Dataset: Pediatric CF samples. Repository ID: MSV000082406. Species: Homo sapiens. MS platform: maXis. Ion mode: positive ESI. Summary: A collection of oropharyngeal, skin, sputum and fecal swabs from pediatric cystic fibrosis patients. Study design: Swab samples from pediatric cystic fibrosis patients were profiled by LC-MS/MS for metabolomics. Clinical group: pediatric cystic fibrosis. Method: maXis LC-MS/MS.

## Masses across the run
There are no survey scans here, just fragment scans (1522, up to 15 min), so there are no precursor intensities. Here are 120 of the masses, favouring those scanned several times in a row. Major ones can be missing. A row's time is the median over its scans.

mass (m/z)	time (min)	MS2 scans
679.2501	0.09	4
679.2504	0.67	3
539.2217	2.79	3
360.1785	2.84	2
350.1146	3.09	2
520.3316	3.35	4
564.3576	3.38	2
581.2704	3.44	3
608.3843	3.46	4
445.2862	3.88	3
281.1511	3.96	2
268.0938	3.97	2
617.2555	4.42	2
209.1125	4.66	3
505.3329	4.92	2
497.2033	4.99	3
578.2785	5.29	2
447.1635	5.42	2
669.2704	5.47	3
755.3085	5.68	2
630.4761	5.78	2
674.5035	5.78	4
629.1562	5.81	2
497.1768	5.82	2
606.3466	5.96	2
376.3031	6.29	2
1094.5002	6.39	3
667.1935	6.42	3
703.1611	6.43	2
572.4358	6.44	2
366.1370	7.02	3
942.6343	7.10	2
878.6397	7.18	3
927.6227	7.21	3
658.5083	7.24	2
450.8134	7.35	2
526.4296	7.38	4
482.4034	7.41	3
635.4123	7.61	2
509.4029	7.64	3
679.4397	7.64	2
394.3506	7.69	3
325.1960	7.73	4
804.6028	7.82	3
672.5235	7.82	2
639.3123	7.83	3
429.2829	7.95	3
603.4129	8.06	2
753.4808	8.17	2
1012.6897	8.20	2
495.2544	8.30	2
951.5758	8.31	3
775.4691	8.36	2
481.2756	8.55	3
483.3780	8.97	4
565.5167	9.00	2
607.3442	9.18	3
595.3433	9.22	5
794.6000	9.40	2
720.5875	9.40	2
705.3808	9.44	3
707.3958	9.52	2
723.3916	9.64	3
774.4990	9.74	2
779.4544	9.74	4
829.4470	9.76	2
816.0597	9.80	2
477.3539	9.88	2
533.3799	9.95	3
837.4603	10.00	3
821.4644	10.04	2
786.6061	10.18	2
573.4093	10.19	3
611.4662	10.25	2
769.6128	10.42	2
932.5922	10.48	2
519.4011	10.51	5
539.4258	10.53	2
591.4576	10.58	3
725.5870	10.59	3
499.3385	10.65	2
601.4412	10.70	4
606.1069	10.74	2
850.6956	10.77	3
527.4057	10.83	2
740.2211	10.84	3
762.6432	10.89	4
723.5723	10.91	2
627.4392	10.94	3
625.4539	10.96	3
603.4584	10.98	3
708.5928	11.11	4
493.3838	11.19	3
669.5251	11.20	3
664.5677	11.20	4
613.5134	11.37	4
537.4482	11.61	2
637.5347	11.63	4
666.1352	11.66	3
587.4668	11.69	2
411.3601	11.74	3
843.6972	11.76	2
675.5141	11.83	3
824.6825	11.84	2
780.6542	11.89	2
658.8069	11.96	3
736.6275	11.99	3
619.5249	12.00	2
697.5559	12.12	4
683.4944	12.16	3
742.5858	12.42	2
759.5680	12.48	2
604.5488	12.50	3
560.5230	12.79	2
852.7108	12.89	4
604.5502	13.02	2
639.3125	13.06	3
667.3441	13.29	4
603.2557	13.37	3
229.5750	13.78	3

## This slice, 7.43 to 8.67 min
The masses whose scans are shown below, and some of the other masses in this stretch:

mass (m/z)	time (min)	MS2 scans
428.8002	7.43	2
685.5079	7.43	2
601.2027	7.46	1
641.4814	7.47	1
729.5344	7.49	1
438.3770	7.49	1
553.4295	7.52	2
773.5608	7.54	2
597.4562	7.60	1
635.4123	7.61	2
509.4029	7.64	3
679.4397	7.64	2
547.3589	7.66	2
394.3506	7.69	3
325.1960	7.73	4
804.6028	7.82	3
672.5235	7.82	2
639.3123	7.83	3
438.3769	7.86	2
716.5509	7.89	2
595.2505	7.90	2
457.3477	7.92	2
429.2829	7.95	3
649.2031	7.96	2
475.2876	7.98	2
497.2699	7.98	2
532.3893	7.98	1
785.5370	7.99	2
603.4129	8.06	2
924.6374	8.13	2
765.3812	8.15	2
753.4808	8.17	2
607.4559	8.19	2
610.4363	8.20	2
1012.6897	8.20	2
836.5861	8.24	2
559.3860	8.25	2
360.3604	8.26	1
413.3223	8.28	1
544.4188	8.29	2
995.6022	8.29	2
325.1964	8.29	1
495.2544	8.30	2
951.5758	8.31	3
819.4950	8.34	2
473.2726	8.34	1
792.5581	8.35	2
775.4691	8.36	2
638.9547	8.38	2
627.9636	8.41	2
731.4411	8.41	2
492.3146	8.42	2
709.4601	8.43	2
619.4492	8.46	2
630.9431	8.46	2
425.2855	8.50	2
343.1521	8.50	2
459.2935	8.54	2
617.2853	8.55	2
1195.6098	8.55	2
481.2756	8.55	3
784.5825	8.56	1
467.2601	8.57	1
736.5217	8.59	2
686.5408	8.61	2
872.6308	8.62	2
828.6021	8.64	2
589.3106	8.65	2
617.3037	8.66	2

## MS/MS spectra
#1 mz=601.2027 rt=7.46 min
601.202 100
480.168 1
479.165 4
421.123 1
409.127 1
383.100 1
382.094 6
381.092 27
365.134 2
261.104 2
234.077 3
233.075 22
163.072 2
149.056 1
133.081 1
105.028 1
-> Best ion formula, uncertain: C32H34NaO10+. This scan alone may not settle the call. (p = 0.81).
Peak formulas, by exact mass:
m/z 601.202 C32H34NaO10+ precursor
m/z 479.165 C25H28NaO8+ (loss of C7H6O2)
m/z 381.092 C19H18NaO7+
m/z 365.134 C20H22NaO5+
m/z 163.072 C8H12NaO2+

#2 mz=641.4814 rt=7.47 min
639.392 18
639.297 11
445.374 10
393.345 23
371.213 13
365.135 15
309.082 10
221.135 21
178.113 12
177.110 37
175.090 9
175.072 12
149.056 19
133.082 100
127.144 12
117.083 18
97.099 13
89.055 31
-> Best ion formula, uncertain: C33H69O11+. This scan alone may not settle the call. Much of the strong signal is not assigned to this ion.

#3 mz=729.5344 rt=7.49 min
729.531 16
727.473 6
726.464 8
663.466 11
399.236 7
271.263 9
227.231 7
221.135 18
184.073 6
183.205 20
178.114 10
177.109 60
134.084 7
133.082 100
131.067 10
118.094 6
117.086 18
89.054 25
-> Best ion formula, uncertain: C37H77O13+. This scan alone may not settle the call. Much of the strong signal is not assigned to this ion.

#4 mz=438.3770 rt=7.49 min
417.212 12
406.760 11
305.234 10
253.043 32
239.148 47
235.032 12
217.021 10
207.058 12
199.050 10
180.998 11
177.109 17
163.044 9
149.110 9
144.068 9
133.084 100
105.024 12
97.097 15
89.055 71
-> Best ion formula, uncertain: C23H52NO6+. Much of the strong signal is not assigned to this ion.

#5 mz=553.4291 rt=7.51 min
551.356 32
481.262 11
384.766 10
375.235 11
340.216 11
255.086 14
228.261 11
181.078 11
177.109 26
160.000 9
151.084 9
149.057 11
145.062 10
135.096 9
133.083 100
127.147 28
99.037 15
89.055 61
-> Best ion formula, uncertain: C29H61O9+. This scan alone may not settle the call. Much of the strong signal is not assigned to this ion.

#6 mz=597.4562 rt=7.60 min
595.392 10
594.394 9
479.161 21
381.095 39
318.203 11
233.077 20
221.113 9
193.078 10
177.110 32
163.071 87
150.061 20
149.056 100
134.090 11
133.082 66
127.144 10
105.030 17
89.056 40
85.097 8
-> Best ion formula, uncertain: C31H65O10+. This scan alone may not settle the call. Much of the strong signal is not assigned to this ion.

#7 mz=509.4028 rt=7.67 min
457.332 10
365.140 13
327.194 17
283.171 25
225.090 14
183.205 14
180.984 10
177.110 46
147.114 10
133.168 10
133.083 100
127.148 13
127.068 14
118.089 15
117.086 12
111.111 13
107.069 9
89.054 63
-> Best ion formula, uncertain: C27H57O8+. Much of the strong signal is not assigned to this ion.

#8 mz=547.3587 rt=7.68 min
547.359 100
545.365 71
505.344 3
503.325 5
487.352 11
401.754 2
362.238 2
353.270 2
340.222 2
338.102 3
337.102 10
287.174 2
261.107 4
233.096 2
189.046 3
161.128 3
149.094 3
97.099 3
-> Best ion formula, uncertain: C27H56KO8+. Another ion of the same compound would help confirm this.

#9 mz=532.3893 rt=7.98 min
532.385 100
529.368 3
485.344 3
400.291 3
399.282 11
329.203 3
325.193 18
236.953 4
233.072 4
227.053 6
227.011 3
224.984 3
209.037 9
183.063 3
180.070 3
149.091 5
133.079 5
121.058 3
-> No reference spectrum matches. Formula: undetermined. By mass alone: 149.091 C5H13N2O3+.

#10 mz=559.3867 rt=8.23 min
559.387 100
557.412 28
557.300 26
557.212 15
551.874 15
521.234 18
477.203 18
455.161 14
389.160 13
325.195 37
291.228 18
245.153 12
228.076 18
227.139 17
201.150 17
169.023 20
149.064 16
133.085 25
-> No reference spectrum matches. Formula: undetermined. By mass alone: 133.085 C6H13O3+.

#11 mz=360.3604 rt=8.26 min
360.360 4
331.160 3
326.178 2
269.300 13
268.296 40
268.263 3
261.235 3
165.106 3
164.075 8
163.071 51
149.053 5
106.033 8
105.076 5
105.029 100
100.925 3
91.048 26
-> Best ion formula, uncertain: C25H46N+. This scan alone may not settle the call. Much of the strong signal is not assigned to this ion.

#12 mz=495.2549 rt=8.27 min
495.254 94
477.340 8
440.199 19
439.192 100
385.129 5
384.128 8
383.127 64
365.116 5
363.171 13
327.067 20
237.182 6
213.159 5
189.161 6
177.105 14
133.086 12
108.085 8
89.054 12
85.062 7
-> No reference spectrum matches. Formula: undetermined. Neutral losses: C4H8 to 439.192. By mass alone: 133.086 C6H13O3+.

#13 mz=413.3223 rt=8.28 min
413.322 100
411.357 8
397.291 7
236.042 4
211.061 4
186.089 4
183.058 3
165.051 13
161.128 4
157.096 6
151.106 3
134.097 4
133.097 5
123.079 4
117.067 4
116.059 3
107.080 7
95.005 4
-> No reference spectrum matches. Formula: undetermined. By mass alone: 133.097 C5H13N2O2+.

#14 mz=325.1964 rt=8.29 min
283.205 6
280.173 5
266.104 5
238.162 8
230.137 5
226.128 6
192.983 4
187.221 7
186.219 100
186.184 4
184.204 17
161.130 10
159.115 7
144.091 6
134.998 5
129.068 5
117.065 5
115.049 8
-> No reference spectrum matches. Formula: undetermined. By mass alone: 117.065 C4H9N2O2+, 115.049 C4H7N2O2+.

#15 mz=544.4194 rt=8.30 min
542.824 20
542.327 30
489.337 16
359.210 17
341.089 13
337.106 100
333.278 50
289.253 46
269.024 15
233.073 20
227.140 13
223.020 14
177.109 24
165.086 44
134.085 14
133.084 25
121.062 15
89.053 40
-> Best ion formula, uncertain: C30H58NO7+. This scan alone may not settle the call. Much of the strong signal is not assigned to this ion.

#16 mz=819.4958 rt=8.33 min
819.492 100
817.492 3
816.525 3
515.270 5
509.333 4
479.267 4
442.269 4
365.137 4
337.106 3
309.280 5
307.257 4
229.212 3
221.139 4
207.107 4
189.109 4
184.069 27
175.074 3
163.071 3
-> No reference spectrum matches. Formula: undetermined.

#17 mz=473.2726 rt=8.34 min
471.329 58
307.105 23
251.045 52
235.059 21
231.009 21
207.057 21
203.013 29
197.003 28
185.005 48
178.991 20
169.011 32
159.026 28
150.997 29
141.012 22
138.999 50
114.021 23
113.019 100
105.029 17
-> Best ion formula, uncertain: C24H41O9+. Another ion of the same compound would help confirm this. Much of the strong signal is not assigned to this ion.

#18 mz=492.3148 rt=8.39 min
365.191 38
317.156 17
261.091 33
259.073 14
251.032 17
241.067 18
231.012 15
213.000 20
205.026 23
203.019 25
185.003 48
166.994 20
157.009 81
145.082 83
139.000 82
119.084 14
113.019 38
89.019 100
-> The ion is C24H46NO9+. This scan alone may not settle the call. Much of the strong signal is not assigned to this ion.

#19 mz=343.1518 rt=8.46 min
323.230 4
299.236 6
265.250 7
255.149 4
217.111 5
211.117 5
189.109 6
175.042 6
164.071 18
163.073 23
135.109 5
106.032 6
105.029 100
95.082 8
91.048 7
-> The ion is C20H23O5+. Much of the strong signal is not assigned to this ion.

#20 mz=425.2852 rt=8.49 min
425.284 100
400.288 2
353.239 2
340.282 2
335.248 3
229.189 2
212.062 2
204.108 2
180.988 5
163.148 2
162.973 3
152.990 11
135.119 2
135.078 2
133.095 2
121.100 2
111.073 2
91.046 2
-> Best ion formula, uncertain: C22H42NaO6+. This scan alone may not settle the call.

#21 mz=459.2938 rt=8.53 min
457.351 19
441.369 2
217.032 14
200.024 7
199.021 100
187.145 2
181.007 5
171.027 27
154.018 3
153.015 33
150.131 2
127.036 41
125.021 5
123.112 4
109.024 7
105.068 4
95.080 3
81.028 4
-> The ion is C24H43O8+. This scan alone may not settle the call. Much of the strong signal is not assigned to this ion.

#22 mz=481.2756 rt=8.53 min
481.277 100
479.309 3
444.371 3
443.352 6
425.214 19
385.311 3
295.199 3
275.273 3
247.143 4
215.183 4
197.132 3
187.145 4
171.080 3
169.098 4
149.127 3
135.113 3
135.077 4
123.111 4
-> Best ion formula, uncertain: C24H42NaO8+. Another ion of the same compound would help confirm this.

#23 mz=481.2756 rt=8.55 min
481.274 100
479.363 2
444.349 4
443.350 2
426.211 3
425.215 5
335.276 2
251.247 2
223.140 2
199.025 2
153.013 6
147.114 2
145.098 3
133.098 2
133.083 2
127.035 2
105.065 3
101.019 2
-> Best ion formula, uncertain: C24H42NaO8+. Another ion of the same compound would help confirm this.

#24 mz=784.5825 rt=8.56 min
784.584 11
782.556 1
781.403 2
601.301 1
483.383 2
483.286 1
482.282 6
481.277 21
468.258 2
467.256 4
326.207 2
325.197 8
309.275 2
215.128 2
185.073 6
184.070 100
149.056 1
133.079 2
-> The ion is C44H83NO8P+.

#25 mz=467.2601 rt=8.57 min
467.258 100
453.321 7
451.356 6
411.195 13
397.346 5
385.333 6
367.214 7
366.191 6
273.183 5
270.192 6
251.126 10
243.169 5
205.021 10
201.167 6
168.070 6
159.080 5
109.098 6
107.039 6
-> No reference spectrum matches. Formula: undetermined.

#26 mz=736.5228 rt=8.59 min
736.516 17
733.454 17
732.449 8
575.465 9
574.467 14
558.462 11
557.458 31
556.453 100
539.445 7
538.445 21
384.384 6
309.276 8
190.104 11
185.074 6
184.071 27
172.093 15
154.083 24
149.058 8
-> Likely formula C38H73NO12 ([M+H]+, ion C38H74NO12+). (p = 0.76).
Ranked candidates for C38H73NO12 [M+H]+:
0.13 CCCCCCCCCCCCCCCCCCCCCCC(O)C(=O)NC(COC1OC(CO)C(O)C(O)C1O)C(O)C(O)CCCC(=O)O (in silico)
0.87 not listed
Peak formulas, by exact mass:
m/z 736.516 C38H74NO12+ precursor
m/z 575.465 C36H63O5+
m/z 574.467 C32H64NO7+ (loss of C6H10O5)
m/z 556.453 C32H62NO6+ (loss of C6H12O6)
m/z 539.445 C36H59O3+
m/z 538.445 C32H60NO5+ (loss of C6H14O7)
m/z 384.384 C24H50NO2+

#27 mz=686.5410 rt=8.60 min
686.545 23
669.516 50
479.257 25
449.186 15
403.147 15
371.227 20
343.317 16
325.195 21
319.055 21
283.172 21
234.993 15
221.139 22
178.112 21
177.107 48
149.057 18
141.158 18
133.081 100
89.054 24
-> Best ion formula, uncertain: C35H76NO11+. This scan alone may not settle the call. Much of the strong signal is not assigned to this ion.

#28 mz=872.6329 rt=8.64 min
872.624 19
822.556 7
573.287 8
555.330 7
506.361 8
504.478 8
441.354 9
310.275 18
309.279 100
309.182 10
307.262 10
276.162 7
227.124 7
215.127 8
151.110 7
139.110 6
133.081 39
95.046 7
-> Likely formula C44H86O15 ([M+NH4]+, ion C44H90NO15+). This scan alone may not settle the call. (p = 0.73).
Ranked candidates for C44H86O15 [M+NH4]+:
0.14 CCCCCCCCC=CCCCCCCCC(=O)OCCOCCOCCOCCOCCOCCOCCOCCOCCOCCOCCOCCOCCO (in silico)
0.86 not listed
Peak formulas, by exact mass:
m/z 872.624 C44H90NO15+ precursor
m/z 441.354 C26H49O5+
m/z 309.279 C20H37O2+
m/z 307.262 C20H35O2+
m/z 215.127 C11H19O4+

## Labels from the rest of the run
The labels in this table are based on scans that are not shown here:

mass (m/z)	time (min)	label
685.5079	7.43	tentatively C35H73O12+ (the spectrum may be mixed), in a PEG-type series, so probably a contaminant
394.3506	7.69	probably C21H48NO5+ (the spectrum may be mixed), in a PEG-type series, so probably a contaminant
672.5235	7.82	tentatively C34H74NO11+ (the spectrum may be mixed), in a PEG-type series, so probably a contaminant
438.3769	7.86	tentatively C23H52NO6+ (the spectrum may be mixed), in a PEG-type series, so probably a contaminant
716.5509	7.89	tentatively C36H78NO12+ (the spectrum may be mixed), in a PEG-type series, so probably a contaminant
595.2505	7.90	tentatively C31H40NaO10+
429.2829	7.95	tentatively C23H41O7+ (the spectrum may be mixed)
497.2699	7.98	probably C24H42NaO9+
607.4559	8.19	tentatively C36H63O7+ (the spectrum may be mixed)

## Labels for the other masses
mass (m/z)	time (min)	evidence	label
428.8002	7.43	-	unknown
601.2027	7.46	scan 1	tentatively C32H34NaO10+
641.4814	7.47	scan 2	tentatively C33H69O11+ (the spectrum may be mixed), in a PEG-type series, so probably a contaminant
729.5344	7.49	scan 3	tentatively C37H77O13+ (the spectrum may be mixed), in a PEG-type series, so probably a contaminant
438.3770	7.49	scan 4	tentatively C23H52NO6+ (the spectrum may be mixed), in a PEG-type series, so probably a contaminant
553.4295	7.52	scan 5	tentatively C29H61O9+ (the spectrum may be mixed), in a PEG-type series, so probably a contaminant
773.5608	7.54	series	likely an ethoxylated polymer, one of a series 44.026 Da apart in neutral mass
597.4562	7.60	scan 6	tentatively C31H65O10+ (the spectrum may be mixed), in a PEG-type series, so probably a contaminant
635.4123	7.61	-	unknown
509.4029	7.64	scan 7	tentatively C27H57O8+ (the spectrum may be mixed), in a PEG-type series, so probably a contaminant
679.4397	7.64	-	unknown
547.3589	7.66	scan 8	tentatively C27H56KO8+
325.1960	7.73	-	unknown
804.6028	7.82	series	likely an ethoxylated polymer, one of a series 44.026 Da apart in neutral mass
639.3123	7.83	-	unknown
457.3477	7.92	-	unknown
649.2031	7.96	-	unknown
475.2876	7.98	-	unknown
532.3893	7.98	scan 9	unknown
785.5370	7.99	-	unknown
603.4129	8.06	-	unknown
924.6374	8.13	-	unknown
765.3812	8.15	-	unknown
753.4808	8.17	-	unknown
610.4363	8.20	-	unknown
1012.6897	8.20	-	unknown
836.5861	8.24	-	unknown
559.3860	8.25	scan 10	unknown
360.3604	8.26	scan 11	tentatively C25H46N+ (the spectrum may be mixed)
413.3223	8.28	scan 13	unknown
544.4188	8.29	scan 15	tentatively C30H58NO7+ (the spectrum may be mixed)
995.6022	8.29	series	likely an ethoxylated polymer, one of a series 44.026 Da apart in neutral mass
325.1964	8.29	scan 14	unknown
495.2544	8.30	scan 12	unknown
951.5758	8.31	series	likely an ethoxylated polymer, one of a series 44.026 Da apart in neutral mass
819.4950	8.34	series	likely an ethoxylated polymer, one of a series 44.026 Da apart in neutral mass
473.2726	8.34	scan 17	tentatively C24H41O9+ (the spectrum may be mixed)
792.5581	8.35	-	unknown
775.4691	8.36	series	likely an ethoxylated polymer, one of a series 44.026 Da apart in neutral mass
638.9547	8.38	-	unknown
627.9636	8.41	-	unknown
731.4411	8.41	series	likely an ethoxylated polymer, one of a series 44.026 Da apart in neutral mass
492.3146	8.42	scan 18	probably C24H46NO9+ (the spectrum may be mixed)
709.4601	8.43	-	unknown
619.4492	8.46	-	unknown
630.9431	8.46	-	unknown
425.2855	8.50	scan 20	tentatively C22H42NaO6+
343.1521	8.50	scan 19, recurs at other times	probably C20H23O5+ (the spectrum may be mixed) (perhaps background, or a peak's tail)
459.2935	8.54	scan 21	probably C24H43O8+ (the spectrum may be mixed)
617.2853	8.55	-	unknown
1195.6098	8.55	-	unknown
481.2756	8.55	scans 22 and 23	tentatively C24H42NaO8+
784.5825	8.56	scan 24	probably C44H83NO8P+
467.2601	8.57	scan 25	unknown
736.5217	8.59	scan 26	probably C38H73NO12 [M+H]+
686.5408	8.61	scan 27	tentatively C35H76NO11+ (the spectrum may be mixed)
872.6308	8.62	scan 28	probably C44H86O15 [M+NH4]+
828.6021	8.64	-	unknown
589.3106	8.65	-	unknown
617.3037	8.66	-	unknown